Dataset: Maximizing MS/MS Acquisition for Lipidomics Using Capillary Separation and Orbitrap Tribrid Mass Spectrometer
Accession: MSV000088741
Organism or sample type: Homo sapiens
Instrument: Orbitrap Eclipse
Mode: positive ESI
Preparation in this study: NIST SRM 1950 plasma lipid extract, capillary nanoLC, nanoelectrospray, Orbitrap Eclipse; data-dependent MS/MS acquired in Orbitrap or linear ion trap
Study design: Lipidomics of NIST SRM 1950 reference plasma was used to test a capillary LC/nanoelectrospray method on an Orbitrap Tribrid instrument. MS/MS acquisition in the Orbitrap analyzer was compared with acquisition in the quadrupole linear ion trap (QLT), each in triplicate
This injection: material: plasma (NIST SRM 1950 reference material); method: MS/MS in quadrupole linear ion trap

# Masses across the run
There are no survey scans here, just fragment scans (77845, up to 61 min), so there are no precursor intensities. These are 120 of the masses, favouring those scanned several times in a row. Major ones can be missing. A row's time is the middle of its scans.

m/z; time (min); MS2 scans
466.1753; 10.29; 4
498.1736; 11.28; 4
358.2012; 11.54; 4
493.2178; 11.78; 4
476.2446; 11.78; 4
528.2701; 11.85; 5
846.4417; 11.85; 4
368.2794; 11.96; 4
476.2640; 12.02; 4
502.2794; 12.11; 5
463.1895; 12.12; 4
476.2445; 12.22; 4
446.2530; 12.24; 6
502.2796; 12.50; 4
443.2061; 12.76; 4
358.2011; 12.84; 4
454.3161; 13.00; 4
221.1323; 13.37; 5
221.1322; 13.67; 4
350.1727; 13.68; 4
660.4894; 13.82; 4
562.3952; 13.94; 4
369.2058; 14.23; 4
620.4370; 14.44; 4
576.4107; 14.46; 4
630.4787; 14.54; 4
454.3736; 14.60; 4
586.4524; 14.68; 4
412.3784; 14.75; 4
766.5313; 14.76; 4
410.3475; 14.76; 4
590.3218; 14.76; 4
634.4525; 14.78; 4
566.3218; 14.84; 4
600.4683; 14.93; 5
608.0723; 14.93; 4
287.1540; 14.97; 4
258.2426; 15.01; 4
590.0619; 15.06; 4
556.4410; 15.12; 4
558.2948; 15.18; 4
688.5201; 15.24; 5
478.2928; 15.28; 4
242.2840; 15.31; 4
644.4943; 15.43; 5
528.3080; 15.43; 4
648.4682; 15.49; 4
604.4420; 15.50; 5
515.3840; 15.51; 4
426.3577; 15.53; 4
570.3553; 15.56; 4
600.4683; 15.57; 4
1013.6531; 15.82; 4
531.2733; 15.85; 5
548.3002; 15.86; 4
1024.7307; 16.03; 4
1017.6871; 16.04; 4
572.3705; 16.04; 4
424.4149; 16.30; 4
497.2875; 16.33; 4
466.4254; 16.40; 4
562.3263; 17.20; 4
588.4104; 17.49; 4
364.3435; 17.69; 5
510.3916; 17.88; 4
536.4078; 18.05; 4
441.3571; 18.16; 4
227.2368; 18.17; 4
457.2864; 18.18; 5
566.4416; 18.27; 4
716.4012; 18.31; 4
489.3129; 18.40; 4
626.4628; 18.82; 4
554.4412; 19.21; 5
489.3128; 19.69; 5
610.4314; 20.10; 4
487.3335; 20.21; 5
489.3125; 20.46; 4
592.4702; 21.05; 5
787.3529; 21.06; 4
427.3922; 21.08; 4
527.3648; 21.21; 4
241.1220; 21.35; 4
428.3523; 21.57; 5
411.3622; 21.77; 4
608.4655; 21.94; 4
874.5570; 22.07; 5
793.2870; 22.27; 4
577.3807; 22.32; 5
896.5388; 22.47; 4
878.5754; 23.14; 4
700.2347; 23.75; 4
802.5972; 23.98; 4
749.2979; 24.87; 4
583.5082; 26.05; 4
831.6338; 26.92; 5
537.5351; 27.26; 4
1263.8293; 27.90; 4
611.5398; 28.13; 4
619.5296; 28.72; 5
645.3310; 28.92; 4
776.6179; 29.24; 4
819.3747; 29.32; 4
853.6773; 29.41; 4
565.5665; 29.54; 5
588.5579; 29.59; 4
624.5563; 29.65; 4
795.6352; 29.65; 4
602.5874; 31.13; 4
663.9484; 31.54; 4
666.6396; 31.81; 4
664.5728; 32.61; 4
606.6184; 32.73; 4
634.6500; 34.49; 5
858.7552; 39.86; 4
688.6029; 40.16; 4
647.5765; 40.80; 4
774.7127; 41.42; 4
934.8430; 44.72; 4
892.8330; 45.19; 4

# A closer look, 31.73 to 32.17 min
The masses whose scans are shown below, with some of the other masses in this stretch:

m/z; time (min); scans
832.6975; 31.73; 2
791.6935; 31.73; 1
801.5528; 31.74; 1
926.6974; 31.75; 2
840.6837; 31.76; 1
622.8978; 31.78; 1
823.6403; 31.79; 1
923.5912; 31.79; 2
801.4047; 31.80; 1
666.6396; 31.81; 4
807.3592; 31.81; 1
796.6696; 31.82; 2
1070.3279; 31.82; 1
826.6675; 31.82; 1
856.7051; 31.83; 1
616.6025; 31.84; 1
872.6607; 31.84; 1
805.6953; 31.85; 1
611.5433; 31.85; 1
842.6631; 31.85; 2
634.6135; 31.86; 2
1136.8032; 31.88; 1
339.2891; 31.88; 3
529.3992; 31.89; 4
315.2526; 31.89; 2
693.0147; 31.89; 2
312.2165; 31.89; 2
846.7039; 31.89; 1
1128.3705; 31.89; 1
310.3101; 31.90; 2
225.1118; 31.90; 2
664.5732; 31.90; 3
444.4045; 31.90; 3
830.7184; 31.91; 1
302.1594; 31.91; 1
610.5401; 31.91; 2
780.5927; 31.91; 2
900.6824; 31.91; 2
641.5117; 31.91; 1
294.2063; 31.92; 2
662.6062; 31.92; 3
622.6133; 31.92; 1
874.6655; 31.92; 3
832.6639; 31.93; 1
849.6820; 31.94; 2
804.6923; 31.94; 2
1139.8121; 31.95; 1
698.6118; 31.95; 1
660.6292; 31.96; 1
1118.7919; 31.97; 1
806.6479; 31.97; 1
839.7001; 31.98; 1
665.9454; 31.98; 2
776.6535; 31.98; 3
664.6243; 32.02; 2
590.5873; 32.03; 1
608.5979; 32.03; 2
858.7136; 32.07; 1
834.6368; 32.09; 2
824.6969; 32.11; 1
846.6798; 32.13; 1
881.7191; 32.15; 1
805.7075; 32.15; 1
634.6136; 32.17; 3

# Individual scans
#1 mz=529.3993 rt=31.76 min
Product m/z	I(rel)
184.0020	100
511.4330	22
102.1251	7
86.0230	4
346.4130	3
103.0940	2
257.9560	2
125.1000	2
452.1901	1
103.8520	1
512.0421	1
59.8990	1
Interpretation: Ranked ion formulas (unconfirmed): C32H53N2O4+ 0.25.

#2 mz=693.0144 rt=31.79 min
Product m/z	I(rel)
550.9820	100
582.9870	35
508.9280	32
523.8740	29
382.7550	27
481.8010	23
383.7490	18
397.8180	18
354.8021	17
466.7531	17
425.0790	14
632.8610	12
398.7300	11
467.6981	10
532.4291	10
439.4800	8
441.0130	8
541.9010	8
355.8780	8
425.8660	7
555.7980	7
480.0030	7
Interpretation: Reads as inorganic or metal-containing ion.

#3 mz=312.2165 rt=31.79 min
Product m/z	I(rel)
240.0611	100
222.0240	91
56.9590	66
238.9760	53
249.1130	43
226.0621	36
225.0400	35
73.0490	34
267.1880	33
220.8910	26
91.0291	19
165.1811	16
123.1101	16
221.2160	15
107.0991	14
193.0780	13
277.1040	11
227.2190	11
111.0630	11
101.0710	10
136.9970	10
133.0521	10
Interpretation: No annotation.

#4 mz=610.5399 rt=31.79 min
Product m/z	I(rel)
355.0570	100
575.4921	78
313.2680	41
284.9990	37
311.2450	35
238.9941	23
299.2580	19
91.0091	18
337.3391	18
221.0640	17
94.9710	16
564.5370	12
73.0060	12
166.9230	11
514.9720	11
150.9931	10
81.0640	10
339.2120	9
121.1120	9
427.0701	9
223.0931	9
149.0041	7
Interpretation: Tentative composition C37H72NO5+.

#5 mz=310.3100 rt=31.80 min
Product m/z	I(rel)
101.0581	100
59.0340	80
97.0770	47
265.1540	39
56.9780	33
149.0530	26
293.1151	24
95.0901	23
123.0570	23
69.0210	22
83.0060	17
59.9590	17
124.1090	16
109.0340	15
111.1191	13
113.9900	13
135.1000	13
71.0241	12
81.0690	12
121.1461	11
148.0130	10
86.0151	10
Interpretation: Not annotated.

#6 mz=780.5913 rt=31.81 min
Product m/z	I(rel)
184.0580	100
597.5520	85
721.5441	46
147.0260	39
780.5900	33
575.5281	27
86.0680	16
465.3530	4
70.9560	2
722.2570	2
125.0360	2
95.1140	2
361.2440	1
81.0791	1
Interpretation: Tentative composition C45H83NO7P+. A better scan would help confirm this.

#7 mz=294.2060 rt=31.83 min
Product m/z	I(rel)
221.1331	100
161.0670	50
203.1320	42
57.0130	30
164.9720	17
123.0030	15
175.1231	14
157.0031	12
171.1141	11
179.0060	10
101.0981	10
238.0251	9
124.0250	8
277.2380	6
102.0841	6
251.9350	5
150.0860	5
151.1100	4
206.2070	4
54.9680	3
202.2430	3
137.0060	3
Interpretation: Tentative composition C17H28NO3+. A better scan would help confirm this. Some main peaks are unassigned, so the spectrum may be mixed.

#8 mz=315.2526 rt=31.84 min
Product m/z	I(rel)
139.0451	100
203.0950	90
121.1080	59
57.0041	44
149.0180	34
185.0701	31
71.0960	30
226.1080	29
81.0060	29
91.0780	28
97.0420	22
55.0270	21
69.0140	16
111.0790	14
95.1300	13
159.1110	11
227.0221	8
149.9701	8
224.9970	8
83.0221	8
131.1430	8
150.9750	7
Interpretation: Ion formula C18H35O4+; adduct and structure open. A better scan would help confirm this. Some main peaks are unassigned, so the spectrum may be mixed.

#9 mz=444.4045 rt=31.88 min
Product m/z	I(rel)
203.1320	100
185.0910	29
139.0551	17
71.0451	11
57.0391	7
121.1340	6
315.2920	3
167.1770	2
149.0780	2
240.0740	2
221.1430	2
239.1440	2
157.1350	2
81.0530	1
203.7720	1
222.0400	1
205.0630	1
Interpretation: Ion formula C26H54NO4+; adduct and structure open. A better scan would help confirm this.

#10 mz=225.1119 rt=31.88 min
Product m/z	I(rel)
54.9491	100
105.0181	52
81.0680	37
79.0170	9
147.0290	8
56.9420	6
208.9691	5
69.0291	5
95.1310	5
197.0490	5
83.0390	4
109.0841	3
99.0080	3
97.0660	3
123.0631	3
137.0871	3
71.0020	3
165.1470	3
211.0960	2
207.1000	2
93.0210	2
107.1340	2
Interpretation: Ion formula C12H17O4+; adduct and structure open. A better scan would help confirm this.

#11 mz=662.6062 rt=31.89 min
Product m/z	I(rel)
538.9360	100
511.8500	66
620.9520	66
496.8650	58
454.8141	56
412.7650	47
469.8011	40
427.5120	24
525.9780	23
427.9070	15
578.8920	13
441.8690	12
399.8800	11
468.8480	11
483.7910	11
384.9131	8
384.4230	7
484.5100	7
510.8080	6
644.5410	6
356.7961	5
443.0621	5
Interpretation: Tentative composition C40H81NNaO4+. This ion alone may not settle the call. Some main peaks are unassigned, so the spectrum may be mixed.

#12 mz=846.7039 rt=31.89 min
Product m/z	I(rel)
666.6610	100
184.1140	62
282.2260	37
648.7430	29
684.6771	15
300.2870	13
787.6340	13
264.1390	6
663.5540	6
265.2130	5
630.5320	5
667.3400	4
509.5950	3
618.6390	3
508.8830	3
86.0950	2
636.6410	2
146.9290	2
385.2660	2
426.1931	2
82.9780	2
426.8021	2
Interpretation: Tentative composition C48H96NO10+. A better scan would help confirm this.

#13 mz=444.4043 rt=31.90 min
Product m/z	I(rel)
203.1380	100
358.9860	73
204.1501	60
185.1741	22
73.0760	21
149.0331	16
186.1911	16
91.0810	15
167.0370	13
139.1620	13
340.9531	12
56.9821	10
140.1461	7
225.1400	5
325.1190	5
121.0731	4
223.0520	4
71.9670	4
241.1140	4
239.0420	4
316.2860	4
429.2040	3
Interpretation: Ion formula C26H54NO4+; adduct and structure open. A better scan would help confirm this. Some main peaks are unassigned, so the spectrum may be mixed.

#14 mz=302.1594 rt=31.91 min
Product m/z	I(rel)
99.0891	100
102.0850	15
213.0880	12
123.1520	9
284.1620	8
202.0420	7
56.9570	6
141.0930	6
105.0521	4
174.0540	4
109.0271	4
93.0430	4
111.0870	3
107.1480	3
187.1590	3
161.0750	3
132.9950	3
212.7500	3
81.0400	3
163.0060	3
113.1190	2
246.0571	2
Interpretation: Tentative composition C14H24NO6+. A better scan would help confirm this.

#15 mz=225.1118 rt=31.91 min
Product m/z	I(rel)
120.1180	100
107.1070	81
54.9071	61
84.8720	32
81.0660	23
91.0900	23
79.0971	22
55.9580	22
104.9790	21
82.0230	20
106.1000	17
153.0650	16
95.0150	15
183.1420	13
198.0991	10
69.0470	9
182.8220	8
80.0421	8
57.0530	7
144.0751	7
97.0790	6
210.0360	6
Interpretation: Ion formula C12H17O4+; adduct and structure open. A better scan would help confirm this. Some main peaks are unassigned, so the spectrum may be mixed.

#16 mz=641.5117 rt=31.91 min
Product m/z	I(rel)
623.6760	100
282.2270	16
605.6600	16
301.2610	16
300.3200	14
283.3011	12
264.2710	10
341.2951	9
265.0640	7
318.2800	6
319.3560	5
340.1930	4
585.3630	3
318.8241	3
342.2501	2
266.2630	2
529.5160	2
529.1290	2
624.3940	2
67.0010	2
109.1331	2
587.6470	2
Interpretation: Tentative composition C39H70NaO5+. This ion alone may not settle the call. Some main peaks are unassigned, so the spectrum may be mixed.

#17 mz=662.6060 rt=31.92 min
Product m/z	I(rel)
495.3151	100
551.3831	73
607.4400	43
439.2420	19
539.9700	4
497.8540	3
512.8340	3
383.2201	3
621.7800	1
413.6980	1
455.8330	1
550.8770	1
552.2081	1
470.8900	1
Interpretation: Tentative composition C40H81NNaO4+. This ion alone may not settle the call. Some main peaks are unassigned, so the spectrum may be mixed.

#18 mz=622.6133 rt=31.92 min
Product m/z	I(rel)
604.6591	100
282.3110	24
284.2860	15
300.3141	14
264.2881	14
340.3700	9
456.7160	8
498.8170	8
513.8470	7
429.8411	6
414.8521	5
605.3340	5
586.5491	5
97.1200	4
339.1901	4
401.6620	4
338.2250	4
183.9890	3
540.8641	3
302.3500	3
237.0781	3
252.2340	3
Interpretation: Tentative composition C40H80NO3+. This ion alone may not settle the call. Some main peaks are unassigned, so the spectrum may be mixed.

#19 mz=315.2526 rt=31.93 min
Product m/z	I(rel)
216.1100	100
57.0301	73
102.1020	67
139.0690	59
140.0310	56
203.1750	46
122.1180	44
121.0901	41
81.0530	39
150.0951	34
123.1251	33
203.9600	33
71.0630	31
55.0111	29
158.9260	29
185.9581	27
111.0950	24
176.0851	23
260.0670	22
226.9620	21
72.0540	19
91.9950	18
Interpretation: Tentative composition C18H35O4+. A better scan would help confirm this. Some main peaks are unassigned, so the spectrum may be mixed.

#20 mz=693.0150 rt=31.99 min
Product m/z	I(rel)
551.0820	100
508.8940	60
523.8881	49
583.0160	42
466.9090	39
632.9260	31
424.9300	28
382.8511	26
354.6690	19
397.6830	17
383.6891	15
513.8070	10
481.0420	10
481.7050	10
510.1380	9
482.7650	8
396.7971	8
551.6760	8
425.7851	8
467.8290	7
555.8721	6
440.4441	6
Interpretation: Reads as inorganic or metal-containing ion.

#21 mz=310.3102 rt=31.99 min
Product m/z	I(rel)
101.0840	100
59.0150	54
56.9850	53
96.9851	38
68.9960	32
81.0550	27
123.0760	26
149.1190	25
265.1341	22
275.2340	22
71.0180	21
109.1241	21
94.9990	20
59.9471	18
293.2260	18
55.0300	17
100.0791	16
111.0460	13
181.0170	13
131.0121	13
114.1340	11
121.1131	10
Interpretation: Tentative composition C20H40NO+. Some main peaks are unassigned, so the spectrum may be mixed.

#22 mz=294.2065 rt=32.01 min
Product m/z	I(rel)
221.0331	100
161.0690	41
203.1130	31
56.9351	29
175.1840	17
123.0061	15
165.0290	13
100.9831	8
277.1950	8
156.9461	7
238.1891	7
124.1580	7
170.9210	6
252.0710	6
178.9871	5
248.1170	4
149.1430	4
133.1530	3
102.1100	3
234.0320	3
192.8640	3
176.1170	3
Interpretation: Tentative composition C17H28NO3+. Some main peaks are unassigned, so the spectrum may be mixed.

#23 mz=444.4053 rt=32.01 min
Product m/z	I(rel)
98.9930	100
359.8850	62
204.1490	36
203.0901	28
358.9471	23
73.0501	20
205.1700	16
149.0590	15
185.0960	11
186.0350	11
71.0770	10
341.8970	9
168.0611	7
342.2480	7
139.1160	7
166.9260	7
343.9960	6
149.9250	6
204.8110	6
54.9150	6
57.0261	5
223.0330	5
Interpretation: Tentative composition C26H54NO4+. A better scan would help confirm this. Some main peaks are unassigned, so the spectrum may be mixed.

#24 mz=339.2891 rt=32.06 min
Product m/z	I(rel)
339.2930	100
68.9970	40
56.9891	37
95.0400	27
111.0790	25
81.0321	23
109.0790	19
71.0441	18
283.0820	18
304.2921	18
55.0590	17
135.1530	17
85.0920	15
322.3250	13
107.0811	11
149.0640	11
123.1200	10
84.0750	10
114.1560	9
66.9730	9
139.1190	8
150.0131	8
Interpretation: Not annotated.

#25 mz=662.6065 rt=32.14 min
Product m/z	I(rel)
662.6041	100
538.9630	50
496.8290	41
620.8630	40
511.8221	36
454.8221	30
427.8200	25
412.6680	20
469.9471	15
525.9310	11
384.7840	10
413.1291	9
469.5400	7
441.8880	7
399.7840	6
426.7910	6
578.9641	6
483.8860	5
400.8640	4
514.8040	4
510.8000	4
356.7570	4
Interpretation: Reads as inorganic or metal-containing ion.

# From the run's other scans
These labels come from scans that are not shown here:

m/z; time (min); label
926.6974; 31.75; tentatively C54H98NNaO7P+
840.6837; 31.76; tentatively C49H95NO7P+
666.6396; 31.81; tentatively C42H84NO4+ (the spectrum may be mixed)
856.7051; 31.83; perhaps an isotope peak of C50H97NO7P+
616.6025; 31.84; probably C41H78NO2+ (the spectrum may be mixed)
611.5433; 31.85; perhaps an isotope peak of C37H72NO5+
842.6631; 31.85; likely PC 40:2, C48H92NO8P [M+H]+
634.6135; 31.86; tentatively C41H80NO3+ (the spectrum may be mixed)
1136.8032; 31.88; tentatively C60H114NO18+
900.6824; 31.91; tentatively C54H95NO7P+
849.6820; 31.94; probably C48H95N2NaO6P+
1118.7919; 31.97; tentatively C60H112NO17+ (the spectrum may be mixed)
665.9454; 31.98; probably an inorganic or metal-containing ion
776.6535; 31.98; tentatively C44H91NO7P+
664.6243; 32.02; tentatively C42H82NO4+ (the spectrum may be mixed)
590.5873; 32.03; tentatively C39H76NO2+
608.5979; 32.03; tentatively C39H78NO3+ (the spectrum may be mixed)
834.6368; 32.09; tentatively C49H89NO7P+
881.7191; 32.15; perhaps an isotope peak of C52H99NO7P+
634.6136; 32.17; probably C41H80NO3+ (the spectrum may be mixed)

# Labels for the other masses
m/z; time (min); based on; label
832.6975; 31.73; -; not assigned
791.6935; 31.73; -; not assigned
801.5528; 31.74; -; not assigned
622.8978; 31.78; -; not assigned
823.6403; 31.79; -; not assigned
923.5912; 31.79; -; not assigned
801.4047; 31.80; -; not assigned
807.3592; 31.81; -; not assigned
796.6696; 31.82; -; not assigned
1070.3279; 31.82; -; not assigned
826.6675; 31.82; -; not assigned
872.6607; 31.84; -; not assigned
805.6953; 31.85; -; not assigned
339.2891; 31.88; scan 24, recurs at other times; not assigned (perhaps background, or a peak's tail)
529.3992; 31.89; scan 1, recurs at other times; not assigned (perhaps background, or a peak's tail)
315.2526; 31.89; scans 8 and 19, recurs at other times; probably C18H35O4+ (the spectrum may be mixed) (perhaps background, or a peak's tail)
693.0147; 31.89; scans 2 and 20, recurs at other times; probably an inorganic or metal-containing ion (perhaps background, or a peak's tail)
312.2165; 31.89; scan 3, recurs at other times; not assigned (perhaps background, or a peak's tail)
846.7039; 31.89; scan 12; tentatively C48H96NO10+
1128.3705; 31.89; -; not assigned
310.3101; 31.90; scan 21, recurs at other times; tentatively C20H40NO+ (the spectrum may be mixed) (perhaps background, or a peak's tail)
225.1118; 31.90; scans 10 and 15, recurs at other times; probably C12H17O4+ (perhaps background, or a peak's tail)
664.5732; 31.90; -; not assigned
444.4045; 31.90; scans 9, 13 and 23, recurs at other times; probably C26H54NO4+ (perhaps background, or a peak's tail)
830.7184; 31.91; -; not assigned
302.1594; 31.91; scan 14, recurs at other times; tentatively C14H24NO6+ (perhaps background, or a peak's tail)
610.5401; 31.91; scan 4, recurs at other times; tentatively C37H72NO5+ (perhaps background, or a peak's tail)
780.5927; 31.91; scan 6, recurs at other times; tentatively C45H83NO7P+ (perhaps background, or a peak's tail)
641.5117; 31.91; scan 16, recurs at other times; tentatively C39H70NaO5+ (the spectrum may be mixed) (perhaps background, or a peak's tail)
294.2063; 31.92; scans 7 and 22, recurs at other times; tentatively C17H28NO3+ (the spectrum may be mixed) (perhaps background, or a peak's tail)
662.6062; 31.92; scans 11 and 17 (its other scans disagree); tentatively C40H81NNaO4+ (the spectrum may be mixed)
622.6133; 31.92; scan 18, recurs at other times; tentatively C40H80NO3+ (the spectrum may be mixed) (perhaps background, or a peak's tail)
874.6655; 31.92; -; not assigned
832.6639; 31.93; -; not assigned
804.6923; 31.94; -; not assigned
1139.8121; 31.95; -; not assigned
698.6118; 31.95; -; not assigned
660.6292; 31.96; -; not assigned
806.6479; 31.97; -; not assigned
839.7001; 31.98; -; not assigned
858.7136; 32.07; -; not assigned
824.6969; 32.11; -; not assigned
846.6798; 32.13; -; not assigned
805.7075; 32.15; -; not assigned